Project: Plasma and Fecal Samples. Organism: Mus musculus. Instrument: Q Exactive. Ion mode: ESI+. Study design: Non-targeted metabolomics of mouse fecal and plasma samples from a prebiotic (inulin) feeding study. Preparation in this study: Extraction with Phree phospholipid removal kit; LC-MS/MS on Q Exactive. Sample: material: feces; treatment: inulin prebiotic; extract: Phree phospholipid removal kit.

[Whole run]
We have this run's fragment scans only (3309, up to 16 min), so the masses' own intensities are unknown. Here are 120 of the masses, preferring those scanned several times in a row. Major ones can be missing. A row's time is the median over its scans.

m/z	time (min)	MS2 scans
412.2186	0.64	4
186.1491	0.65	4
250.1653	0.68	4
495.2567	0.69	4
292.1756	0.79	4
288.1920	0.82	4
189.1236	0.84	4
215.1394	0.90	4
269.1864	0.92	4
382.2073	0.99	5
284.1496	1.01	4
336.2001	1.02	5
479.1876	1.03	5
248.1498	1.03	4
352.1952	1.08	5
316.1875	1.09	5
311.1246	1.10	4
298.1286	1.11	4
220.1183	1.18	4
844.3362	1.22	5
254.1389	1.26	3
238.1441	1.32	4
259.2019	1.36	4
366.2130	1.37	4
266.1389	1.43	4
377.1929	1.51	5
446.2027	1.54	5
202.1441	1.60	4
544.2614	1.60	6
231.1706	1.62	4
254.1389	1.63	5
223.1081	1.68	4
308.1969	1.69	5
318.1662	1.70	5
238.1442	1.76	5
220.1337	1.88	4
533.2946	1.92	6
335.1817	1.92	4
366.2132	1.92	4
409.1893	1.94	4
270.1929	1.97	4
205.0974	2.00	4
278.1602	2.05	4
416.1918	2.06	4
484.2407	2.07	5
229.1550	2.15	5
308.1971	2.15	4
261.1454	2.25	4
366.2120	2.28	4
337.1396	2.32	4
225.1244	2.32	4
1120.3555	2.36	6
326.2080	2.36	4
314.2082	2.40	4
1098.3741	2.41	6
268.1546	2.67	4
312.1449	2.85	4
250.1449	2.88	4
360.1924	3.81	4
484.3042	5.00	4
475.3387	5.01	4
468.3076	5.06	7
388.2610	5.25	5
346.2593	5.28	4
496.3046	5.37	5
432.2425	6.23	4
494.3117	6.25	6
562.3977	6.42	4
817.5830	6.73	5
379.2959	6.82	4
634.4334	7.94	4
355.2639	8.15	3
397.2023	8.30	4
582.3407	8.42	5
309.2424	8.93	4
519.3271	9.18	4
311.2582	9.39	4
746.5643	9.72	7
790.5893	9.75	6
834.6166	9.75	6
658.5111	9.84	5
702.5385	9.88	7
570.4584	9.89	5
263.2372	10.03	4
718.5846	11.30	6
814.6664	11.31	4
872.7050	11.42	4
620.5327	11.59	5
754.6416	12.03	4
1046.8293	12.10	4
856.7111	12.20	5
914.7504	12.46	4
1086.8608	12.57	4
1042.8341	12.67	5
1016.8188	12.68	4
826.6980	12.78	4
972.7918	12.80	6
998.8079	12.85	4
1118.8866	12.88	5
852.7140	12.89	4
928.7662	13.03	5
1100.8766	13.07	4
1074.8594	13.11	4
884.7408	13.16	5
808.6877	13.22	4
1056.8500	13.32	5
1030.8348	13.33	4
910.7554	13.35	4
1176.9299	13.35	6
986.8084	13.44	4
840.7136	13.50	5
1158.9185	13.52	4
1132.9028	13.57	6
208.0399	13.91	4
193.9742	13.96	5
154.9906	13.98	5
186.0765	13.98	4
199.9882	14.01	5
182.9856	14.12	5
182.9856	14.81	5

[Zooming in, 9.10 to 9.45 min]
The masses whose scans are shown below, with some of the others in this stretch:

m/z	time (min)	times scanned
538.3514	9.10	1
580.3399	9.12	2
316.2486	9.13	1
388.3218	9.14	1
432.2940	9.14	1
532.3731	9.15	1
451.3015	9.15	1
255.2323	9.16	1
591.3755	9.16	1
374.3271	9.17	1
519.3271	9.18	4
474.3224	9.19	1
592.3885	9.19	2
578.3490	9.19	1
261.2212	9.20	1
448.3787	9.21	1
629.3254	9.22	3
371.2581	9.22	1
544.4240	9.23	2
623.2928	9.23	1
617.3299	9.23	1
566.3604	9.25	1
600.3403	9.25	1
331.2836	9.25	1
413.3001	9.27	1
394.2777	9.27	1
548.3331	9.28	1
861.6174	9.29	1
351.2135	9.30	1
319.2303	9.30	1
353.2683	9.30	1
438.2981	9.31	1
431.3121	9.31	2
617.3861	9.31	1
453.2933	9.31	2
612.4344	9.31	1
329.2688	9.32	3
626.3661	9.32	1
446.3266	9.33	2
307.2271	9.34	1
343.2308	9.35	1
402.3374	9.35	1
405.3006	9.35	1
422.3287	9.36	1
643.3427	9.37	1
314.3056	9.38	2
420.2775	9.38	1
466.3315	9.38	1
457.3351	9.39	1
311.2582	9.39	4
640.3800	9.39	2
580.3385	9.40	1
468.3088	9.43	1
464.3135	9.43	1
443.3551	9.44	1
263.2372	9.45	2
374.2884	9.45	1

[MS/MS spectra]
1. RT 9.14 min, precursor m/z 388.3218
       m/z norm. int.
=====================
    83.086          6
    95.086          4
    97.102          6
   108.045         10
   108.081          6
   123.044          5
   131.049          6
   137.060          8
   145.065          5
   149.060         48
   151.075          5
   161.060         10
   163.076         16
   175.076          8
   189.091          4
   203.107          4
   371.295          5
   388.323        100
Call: The ion is C25H42NO2+.
Assigned peaks: 388.323: precursor; 371.295: C25H39O2+ (loss of NH3); 203.107: C13H15O2+; 189.091: C12H13O2+; 175.076: C11H11O2+; 163.076: C10H11O2+; 161.060: C10H9O2+; 151.075: C9H11O2+; 149.060: C9H9O2+; 145.065: C10H9O+; 137.060: C8H9O2+; 131.049: C9H7O+; 123.044: C7H7O2+; 108.081: C7H10N+; 108.045: C6H6NO+; 97.102: C7H13+; 95.086: C7H11+; 83.086: C6H11+

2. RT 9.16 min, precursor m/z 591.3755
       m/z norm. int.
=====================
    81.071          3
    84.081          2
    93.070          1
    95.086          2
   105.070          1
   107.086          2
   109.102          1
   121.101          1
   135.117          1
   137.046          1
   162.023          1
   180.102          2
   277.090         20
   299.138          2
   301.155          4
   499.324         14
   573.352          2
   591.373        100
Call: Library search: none. Formula candidates: C31H51N4O7+ 0.13. Small ions: 135.117 C10H15+, 121.101 C9H13+, 109.102 C8H13+, 107.086 C8H11+, 105.070 C8H9+, 95.086 C7H11+, 93.070 C7H9+, 84.081 C5H10N+, 81.071 C6H9+.

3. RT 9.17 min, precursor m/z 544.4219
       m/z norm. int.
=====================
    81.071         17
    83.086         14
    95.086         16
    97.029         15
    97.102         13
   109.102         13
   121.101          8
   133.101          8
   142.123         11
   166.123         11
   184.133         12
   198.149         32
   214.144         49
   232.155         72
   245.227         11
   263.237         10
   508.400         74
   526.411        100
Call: Formula only (level 4): C30H57NO7, [M+H]+.
Assigned peaks: 526.411: C30H56NO6+ (loss of H2O); 508.400: C30H54NO5+ (loss of 2 H2O); 263.237: C18H31O+; 245.227: C18H29+; 232.155: C11H22NO4+; 214.144: C11H20NO3+; 198.149: C11H20NO2+; 184.133: C10H18NO2+; 166.123: C10H16NO+; 142.123: C8H16NO+; 133.101: C10H13+; 121.101: C9H13+; 109.102: C8H13+; 97.102: C7H13+; 97.029: C5H5O2+; 95.086: C7H11+; 83.086: C6H11+; 81.071: C6H9+

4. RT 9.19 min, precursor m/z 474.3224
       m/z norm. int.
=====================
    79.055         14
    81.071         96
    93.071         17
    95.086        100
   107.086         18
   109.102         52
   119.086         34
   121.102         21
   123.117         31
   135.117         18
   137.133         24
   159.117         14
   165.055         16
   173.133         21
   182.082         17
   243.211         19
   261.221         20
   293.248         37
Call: The ion is C28H44NO5+.
Assigned peaks: 293.248: C19H33O2+; 261.221: C18H29O+; 243.211: C18H27+; 182.082: C9H12NO3+; 173.133: C13H17+; 165.055: C9H9O3+; 159.117: C12H15+; 137.133: C10H17+; 135.117: C10H15+; 123.117: C9H15+; 121.102: C9H13+; 119.086: C9H11+; 109.102: C8H13+; 107.086: C8H11+; 95.086: C7H11+; 93.071: C7H9+; 81.071: C6H9+; 79.055: C6H7+

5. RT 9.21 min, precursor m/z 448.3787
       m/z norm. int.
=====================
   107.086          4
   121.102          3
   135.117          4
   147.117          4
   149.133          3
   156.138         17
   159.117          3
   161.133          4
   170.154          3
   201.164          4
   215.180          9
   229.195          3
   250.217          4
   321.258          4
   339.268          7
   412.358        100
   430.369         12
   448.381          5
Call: Chenodeoxycholyl Isobutylamine, C28H49NO3, [M+H]+, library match (level 2). SMILES CC(C)CNC(=O)CCC(C)C1CCC2C3C(O)CC4CC(O)CCC4(C)C3CCC12C Alternative with the same formula: CC(C)CNC(=O)CCC(C)C1CCC2C3CCC4CC(O)CCC4(C)C3CC(O)C12C.
Assigned peaks: 448.381: precursor; 430.369: C28H48NO2+ (loss of H2O); 412.358: C28H46NO+ (loss of 2 H2O); 250.217: C16H28NO+; 215.180: C16H23+; 201.164: C15H21+; 170.154: C10H20NO+; 161.133: C12H17+; 159.117: C12H15+; 156.138: C9H18NO+; 149.133: C11H17+; 147.117: C11H15+; 135.117: C10H15+; 121.102: C9H13+; 107.086: C8H11+

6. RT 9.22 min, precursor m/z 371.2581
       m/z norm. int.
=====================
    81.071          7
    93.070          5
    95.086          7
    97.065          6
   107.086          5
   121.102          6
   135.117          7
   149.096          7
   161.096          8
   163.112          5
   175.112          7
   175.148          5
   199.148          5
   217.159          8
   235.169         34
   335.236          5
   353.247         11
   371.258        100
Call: [M+H]+ of C24H34O3, probably 3-oxochola-4,6-dien-24-oate, CC(CCC(=O)O)C1CCC2C3C=CC4=CC(=O)CCC4(C)C3CCC12C.
Possible structures for C24H34O3 [M+H]+ (probability): 3-oxochola-4,6-dien-24-oate, CC(CCC(=O)O)C1CCC2C3C=CC4=CC(=O)CCC4(C)C3CCC12C (0.86); C=CCC1CC2=CC(=O)CCC2(C)C2CCC3(C)C(CC(=O)O)CCC3C12 (0.03); none of these (0.11)
Assigned peaks: 371.258: precursor; 353.247: C24H33O2+ (loss of H2O); 235.169: C15H23O2+; 217.159: C15H21O+; 199.148: C15H19+; 175.148: C13H19+; 175.112: C12H15O+; 163.112: C11H15O+; 161.096: C11H13O+; 149.096: C10H13O+; 135.117: C10H15+; 121.102: C9H13+; 107.086: C8H11+; 97.065: C6H9O+; 95.086: C7H11+; 93.070: C7H9+; 81.071: C6H9+

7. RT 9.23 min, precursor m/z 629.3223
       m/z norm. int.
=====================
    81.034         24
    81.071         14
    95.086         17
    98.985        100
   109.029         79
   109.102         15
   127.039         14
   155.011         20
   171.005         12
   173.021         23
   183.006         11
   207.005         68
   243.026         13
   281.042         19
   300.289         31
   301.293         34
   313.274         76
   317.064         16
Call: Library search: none. Formula candidates: C27H54N2O10PS+ 0.13. Small ions: 127.039 C6H7O3+, 109.102 C8H13+, 109.029 C6H5O2+, 95.086 C7H11+, 81.071 C6H9+, 81.034 C5H5O+.

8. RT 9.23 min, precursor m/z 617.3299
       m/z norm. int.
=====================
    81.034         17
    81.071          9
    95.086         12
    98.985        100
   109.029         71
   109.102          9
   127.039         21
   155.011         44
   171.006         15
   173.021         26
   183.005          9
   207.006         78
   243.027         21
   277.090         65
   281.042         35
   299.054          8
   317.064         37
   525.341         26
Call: Ion C27H54O13P+, likely [M+H]+ of C27H53O13P; structure open.
Assigned peaks: 317.064: C9H18O10P+; 299.054: C9H16O9P+; 281.042: C9H14O8P+; 243.027: C6H12O8P+; 207.006: C6H8O6P+; 183.005: C4H8O6P+; 173.021: C3H10O6P+; 171.006: C3H8O6P+; 155.011: C3H8O5P+; 127.039: C6H7O3+; 109.102: C8H13+; 109.029: C6H5O2+; 98.985: H4O4P+; 95.086: C7H11+; 81.071: C6H9+; 81.034: C5H5O+

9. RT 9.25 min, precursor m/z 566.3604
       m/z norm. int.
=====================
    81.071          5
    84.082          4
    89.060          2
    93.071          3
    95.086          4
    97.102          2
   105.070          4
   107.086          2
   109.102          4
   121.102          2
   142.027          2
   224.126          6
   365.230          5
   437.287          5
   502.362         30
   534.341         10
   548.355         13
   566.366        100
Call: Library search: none. No formula scored well. Small ions: 121.102 C9H13+, 109.102 C8H13+, 107.086 C8H11+, 105.070 C8H9+, 97.102 C7H13+, 95.086 C7H11+, 93.071 C7H9+, 89.060 C4H9O2+, 84.082 C5H10N+, 81.071 C6H9+.

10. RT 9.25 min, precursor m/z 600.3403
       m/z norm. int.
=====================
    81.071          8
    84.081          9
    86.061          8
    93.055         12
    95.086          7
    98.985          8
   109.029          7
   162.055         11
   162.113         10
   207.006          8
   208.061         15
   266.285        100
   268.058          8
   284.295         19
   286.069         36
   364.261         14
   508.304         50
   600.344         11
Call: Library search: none. No formula scored well. Small ions: 109.029 C6H5O2+, 95.086 C7H11+, 93.055 C3H9O3+, 86.061 C4H8NO+, 84.081 C5H10N+, 81.071 C6H9+.

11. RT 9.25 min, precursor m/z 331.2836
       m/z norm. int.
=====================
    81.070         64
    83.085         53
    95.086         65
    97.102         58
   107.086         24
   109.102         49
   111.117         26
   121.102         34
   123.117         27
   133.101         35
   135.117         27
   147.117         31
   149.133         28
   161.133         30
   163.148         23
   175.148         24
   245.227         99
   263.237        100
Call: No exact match. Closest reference: Neodihydroprotolichesterinic acid, CC1C(=O)OC(CCCCCCCCCC(C)(C)C)C1C(=O)O ([M+H]+ 327.2530), shifted by +4.0313 (+H4). Likely C19H38O4, observed as [M+H]+. Treat the relationship as a lead only.
Assigned peaks: 263.237: C18H31O+; 245.227: C18H29+; 175.148: C13H19+; 163.148: C12H19+; 161.133: C12H17+; 147.117: C11H15+; 135.117: C10H15+; 133.101: C10H13+; 123.117: C9H15+; 121.102: C9H13+; 111.117: C8H15+; 109.102: C8H13+; 107.086: C8H11+; 97.102: C7H13+; 95.086: C7H11+; 83.085: C6H11+; 81.070: C6H9+

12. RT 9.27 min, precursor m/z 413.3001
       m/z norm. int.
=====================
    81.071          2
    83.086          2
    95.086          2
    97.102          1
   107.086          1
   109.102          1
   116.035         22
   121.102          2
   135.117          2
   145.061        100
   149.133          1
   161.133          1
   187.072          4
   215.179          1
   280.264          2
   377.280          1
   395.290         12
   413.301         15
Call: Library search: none. Formula candidates: C22H41N2O5+ 0.90. If right, neutral C22H40N2O5, [M+H]+. Assuming C22H41N2O5+: assigned ions: 395.290 C22H39N2O4+, 145.061 C5H9N2O3+, 116.035 C4H6NO3+. Precursor loses H2O to 395.290.

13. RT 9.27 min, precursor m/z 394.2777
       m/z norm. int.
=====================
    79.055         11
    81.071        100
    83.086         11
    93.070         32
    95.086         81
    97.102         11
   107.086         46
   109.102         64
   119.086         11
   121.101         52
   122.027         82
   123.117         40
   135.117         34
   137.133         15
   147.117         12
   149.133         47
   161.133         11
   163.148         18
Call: Tentatively S-geranylgeranyl-cysteine, CC(C)=CCCC(C)=CCCC(C)=CCCC(C)=CCSCC(N)C(=O)O (C23H39NO2S, [M+H]+).
Possible structures for C23H39NO2S [M+H]+ (probability): S-geranylgeranyl-cysteine, CC(C)=CCCC(C)=CCCC(C)=CCCC(C)=CCSCC(N)C(=O)O (0.59); CC(C)=CCCC(C)=CCC(C=C(C)CCC=C(C)C)SCC(N)C(=O)O (0.06); CC(C)=CCCC(C)=CCCC(C)=CCCC(C)=CCNC(CS)C(=O)O (0.05); CC(C)=CCCC(C)=CCCC(C)=CCCC(C)=CCOC(=O)C(N)CS (0.03); none of these (0.27)
Assigned peaks: 163.148: C12H19+; 161.133: C12H17+; 149.133: C11H17+; 147.117: C11H15+; 137.133: C10H17+; 135.117: C10H15+; 123.117: C9H15+; 122.027: C3H8NO2S+; 121.101: C9H13+; 119.086: C9H11+; 109.102: C8H13+; 107.086: C8H11+; 97.102: C7H13+; 95.086: C7H11+; 93.070: C7H9+; 83.086: C6H11+; 81.071: C6H9+; 79.055: C6H7+

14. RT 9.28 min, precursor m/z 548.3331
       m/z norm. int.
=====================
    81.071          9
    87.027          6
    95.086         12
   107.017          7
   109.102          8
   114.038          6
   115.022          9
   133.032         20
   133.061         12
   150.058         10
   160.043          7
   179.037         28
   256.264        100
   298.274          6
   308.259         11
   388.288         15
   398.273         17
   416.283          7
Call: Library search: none. No formula scored well. Small ions: 109.102 C8H13+, 95.086 C7H11+, 81.071 C6H9+.

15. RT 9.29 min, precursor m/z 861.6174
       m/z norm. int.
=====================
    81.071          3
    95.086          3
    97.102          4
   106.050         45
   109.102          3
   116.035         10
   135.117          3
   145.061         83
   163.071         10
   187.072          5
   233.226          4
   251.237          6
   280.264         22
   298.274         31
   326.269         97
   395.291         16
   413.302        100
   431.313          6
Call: The ion is C44H85N4O12+.
Assigned peaks: 431.313: C22H43N2O6+; 413.302: C22H41N2O5+; 395.291: C22H39N2O4+; 326.269: C19H36NO3+; 298.274: C18H36NO2+; 280.264: C18H34NO+; 251.237: C17H31O+; 233.226: C17H29+; 187.072: C7H11N2O4+; 163.071: C5H11N2O4+; 145.061: C5H9N2O3+; 116.035: C4H6NO3+; 106.050: C3H8NO3+

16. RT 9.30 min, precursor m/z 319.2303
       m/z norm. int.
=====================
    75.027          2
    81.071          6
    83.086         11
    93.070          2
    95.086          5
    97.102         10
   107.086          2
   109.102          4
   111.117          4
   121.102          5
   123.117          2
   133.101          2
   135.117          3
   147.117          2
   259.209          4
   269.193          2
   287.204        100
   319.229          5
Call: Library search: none. Formula candidates: C17H35O3S+ 0.89. If right, neutral C17H34O3S, [M+H]+. Assuming C17H35O3S+: assigned ions: 287.204 C16H31O2S+, 121.102 C9H13+, 109.102 C8H13+, 97.102 C7H13+, 95.086 C7H11+, 83.086 C6H11+, 81.071 C6H9+. Precursor loses CH4O to 287.204.

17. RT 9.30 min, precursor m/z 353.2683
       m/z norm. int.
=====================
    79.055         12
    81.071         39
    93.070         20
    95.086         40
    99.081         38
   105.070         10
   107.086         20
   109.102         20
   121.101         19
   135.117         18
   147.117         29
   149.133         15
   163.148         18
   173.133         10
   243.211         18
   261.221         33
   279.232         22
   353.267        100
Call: Ion C21H37O4+, likely [M+H-H2O]+ of C21H38O5; structure open.
Assigned peaks: 353.267: precursor; 279.232: C18H31O2+ (loss of C3H6O2); 261.221: C18H29O+ (loss of C3H8O3); 243.211: C18H27+; 173.133: C13H17+; 163.148: C12H19+; 149.133: C11H17+; 147.117: C11H15+; 135.117: C10H15+; 121.101: C9H13+; 109.102: C8H13+; 107.086: C8H11+; 105.070: C8H9+; 99.081: C6H11O+; 95.086: C7H11+; 93.070: C7H9+; 81.071: C6H9+; 79.055: C6H7+

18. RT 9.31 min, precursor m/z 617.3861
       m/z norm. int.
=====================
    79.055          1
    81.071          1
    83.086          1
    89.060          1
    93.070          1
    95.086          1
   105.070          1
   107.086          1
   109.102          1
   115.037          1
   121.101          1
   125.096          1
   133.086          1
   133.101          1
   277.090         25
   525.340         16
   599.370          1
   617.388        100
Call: Best ion formula, uncertain: C30H58NaO11+.
Assigned peaks: 617.388: precursor; 525.340: C27H50NaO8+ (loss of C3H8O3); 277.090: C9H18NaO8+; 115.037: C3H8NaO3+; 95.086: C7H11+; 81.071: C6H9+

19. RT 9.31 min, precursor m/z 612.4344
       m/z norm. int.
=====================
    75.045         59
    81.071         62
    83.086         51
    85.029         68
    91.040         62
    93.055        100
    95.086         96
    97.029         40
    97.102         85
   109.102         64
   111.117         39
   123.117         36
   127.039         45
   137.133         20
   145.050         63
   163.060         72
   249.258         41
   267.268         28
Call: Ion C30H62NO11+, likely [M+NH4]+ of C30H58O11; structure open.
Assigned peaks: 267.268: C18H35O+; 249.258: C18H33+; 163.060: C6H11O5+; 145.050: C6H9O4+; 137.133: C10H17+; 127.039: C6H7O3+; 123.117: C9H15+; 111.117: C8H15+; 109.102: C8H13+; 97.102: C7H13+; 97.029: C5H5O2+; 95.086: C7H11+; 93.055: C3H9O3+; 91.040: C3H7O3+; 85.029: C4H5O2+; 83.086: C6H11+; 81.071: C6H9+; 75.045: C3H7O2+

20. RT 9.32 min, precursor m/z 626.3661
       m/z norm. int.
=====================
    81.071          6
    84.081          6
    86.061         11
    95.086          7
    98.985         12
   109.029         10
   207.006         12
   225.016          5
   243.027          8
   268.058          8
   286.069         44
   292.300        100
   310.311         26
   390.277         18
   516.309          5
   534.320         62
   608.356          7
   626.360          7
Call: Best ion formula, uncertain: C29H57NO11P+.
Assigned peaks: 608.356: C29H55NO10P+ (loss of H2O); 534.320: C26H49NO8P+ (loss of C3H8O3); 516.309: C26H47NO7P+; 390.277: C20H41NO4P+; 310.311: C20H40NO+; 292.300: C20H38N+; 286.069: C8H17NO8P+; 268.058: C8H15NO7P+; 243.027: C6H12O8P+; 225.016: C6H10O7P+; 207.006: C6H8O6P+; 109.029: C6H5O2+; 98.985: H4O4P+; 95.086: C7H11+; 86.061: C4H8NO+; 84.081: C5H10N+; 81.071: C6H9+

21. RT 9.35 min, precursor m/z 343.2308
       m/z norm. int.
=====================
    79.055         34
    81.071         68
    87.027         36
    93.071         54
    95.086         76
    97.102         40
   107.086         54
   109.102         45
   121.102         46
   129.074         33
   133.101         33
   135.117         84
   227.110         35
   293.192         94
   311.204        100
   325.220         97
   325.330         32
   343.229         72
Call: Best ion formula, uncertain: C19H35O3S+.
Assigned peaks: 343.229: precursor; 325.220: C19H33O2S+ (loss of H2O); 311.204: C18H31O2S+ (loss of CH4O); 227.110: C12H19O2S+; 135.117: C10H15+; 133.101: C10H13+; 129.074: C7H13S+; 121.102: C9H13+; 109.102: C8H13+; 107.086: C8H11+; 97.102: C7H13+; 95.086: C7H11+; 93.071: C7H9+; 87.027: C4H7S+; 81.071: C6H9+; 79.055: C6H7+

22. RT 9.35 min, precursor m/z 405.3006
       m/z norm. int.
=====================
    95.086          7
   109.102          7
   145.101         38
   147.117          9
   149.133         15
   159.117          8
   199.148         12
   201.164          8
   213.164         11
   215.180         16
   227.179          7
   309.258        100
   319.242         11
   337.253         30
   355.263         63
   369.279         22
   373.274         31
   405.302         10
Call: methyl (3alpha)-3-hydroxy-12-oxocholan-24-oate, C25H40O4, [M+H]+, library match (level 2). SMILES COC(=O)CCC(C)C1CCC2C3CCC4CC(O)CCC4(C)C3CC(=O)C12C.
Assigned peaks: 405.302: precursor; 373.274: C24H37O3+ (loss of CH4O); 369.279: C25H37O2+ (loss of 2 H2O); 355.263: C24H35O2+; 337.253: C24H33O+; 319.242: C24H31+; 309.258: C23H33+; 227.179: C17H23+; 215.180: C16H23+; 213.164: C16H21+; 201.164: C15H21+; 199.148: C15H19+; 159.117: C12H15+; 149.133: C11H17+; 147.117: C11H15+; 145.101: C11H13+; 109.102: C8H13+; 95.086: C7H11+

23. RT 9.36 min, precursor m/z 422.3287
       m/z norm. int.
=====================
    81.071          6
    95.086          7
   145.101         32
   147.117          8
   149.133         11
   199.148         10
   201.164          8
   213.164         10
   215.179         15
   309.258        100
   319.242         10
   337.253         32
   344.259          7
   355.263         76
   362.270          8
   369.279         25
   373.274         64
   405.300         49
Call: Appears at about the same time as scan 22, and the two masses fit one molecule, C25H40O4, as [M+H]+ there and [M+NH4]+ here. [M+NH4]+ of C25H40O4: methyl (3alpha)-3-hydroxy-12-oxocholan-24-oate, COC(=O)CCC(C)C1CCC2C3CCC4CC(O)CCC4(C)C3CC(=O)C12C, or an isomer much like it.
Possible structures for C25H40O4 [M+NH4]+ (probability): methyl (3alpha)-3-hydroxy-12-oxocholan-24-oate, COC(=O)CCC(C)C1CCC2C3CCC4CC(O)CCC4(C)C3CC(=O)C12C (0.35); COC1CCC2(C)C(CCC3C2CC(=O)C2(C)C(C(C)CCC(=O)O)CCC32)C1 (0.09); COC(=O)CCC(C)C1CCC2C3CCC4CCCCC4(C)C3C(O)C(=O)C12C (0.03); none of these (0.53)
Assigned peaks: 405.300: C25H41O4+ (loss of NH3); 373.274: C24H37O3+; 369.279: C25H37O2+ (loss of 2 H2O + NH3); 362.270: C22H36NO3+ (loss of C3H8O); 355.263: C24H35O2+; 344.259: C22H34NO2+; 337.253: C24H33O+; 319.242: C24H31+; 309.258: C23H33+; 215.179: C16H23+; 213.164: C16H21+; 201.164: C15H21+; 199.148: C15H19+; 149.133: C11H17+; 147.117: C11H15+; 145.101: C11H13+; 95.086: C7H11+; 81.071: C6H9+

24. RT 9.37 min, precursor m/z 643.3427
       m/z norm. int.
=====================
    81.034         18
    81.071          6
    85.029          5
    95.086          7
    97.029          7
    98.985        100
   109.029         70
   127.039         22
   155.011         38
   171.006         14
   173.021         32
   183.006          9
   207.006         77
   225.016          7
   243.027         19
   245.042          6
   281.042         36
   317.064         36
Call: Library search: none. No formula scored well. Small ions: 127.039 C6H7O3+, 109.029 C6H5O2+, 97.029 C5H5O2+, 95.086 C7H11+, 85.029 C4H5O2+, 81.071 C6H9+, 81.034 C5H5O+.

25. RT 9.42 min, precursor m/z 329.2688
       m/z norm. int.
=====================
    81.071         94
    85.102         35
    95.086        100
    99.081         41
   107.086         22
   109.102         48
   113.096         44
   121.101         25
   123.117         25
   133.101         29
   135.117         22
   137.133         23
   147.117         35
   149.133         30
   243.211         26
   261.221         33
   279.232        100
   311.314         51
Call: A weak lead: FA 18:1;O2 methyl ester, C19H36O4, [M+H]+.
Assigned peaks: 279.232: C18H31O2+; 261.221: C18H29O+; 243.211: C18H27+; 149.133: C11H17+; 147.117: C11H15+; 137.133: C10H17+; 135.117: C10H15+; 133.101: C10H13+; 123.117: C9H15+; 121.101: C9H13+; 113.096: C7H13O+; 109.102: C8H13+; 107.086: C8H11+; 99.081: C6H11O+; 95.086: C7H11+; 85.102: C6H13+; 81.071: C6H9+

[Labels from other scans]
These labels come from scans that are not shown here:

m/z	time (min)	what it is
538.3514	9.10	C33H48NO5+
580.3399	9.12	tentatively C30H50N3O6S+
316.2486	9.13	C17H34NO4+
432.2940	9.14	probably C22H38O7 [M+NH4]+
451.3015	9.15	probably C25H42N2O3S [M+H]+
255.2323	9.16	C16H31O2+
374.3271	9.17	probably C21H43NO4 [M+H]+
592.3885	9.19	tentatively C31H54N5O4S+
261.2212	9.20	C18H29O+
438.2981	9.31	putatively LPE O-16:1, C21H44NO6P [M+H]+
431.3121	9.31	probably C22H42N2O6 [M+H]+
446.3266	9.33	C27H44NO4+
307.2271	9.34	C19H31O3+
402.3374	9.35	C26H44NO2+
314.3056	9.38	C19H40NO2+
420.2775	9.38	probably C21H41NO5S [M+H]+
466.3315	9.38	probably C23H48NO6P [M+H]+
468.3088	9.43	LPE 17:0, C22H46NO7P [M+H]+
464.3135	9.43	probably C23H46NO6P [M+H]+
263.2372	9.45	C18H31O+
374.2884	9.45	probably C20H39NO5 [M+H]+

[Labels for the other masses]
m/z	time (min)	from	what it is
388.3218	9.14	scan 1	C25H42NO2+
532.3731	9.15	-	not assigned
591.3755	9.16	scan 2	not assigned
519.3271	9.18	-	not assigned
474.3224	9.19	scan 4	C28H44NO5+
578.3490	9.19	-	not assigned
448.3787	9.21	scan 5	putatively Chenodeoxycholyl Isobutylamine or an isomer, C28H49NO3 [M+H]+
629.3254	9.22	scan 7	not assigned
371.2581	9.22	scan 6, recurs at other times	likely 3-oxochola-4,6-dien-24-oate, C24H34O3 [M+H]+ (perhaps background, or a peak's tail)
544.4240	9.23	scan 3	probably C30H57NO7 [M+H]+
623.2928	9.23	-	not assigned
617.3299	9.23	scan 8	probably C27H53O13P [M+H]+
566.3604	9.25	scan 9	not assigned
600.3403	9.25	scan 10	not assigned
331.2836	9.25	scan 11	probably C19H38O4 [M+H]+
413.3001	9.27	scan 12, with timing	probably [M+H-H2O]+ of the molecule that gives 431.3121 (C22H42N2O6)
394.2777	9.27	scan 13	tentatively S-geranylgeranyl-cysteine, C23H39NO2S [M+H]+
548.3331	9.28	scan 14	not assigned
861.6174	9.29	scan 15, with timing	probably [2M+H]+ of the molecule that gives 431.3121 (C22H42N2O6)
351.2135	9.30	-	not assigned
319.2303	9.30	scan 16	not assigned
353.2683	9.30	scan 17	probably C21H38O5 [M+H-H2O]+
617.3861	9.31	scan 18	tentatively C30H58NaO11+
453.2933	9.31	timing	probably [M+Na]+ of the molecule that gives 431.3121 (C22H42N2O6)
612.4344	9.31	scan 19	probably C30H58O11 [M+NH4]+
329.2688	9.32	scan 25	tentatively FA 18:1;O2 methyl ester, C19H36O4 [M+H]+
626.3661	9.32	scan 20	tentatively C29H57NO11P+
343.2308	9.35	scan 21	tentatively C19H35O3S+
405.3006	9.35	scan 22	putatively methyl (3alpha)-3-hydroxy-12-oxocholan-24-oate, C25H40O4 [M+H]+
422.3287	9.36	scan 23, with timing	probably [M+NH4]+ of the molecule that gives 405.3006 (C25H40O4)
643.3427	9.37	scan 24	not assigned
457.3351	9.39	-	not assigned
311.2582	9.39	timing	probably [M+H-H2O]+ of the molecule that gives 329.2688 (tentatively FA 18:1;O2 methyl ester)
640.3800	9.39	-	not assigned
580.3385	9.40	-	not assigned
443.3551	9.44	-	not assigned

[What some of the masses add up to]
- At 9.31 min, 4 masses probably come from one molecule, C22H42N2O6: 431.3121 [M+H]+, 453.2933 [M+Na]+, 413.3001 [M+H-H2O]+ and 861.6174 [2M+H]+.
- At 9.32 min, 2 masses probably come from one molecule, tentatively FA 18:1;O2 methyl ester (C19H36O4): 329.2688 [M+H]+ and 311.2582 [M+H-H2O]+.
- At 9.35 min, 2 masses probably come from one molecule, putatively methyl (3alpha)-3-hydroxy-12-oxocholan-24-oate (C25H40O4): 405.3006 [M+H]+ and 422.3287 [M+NH4]+.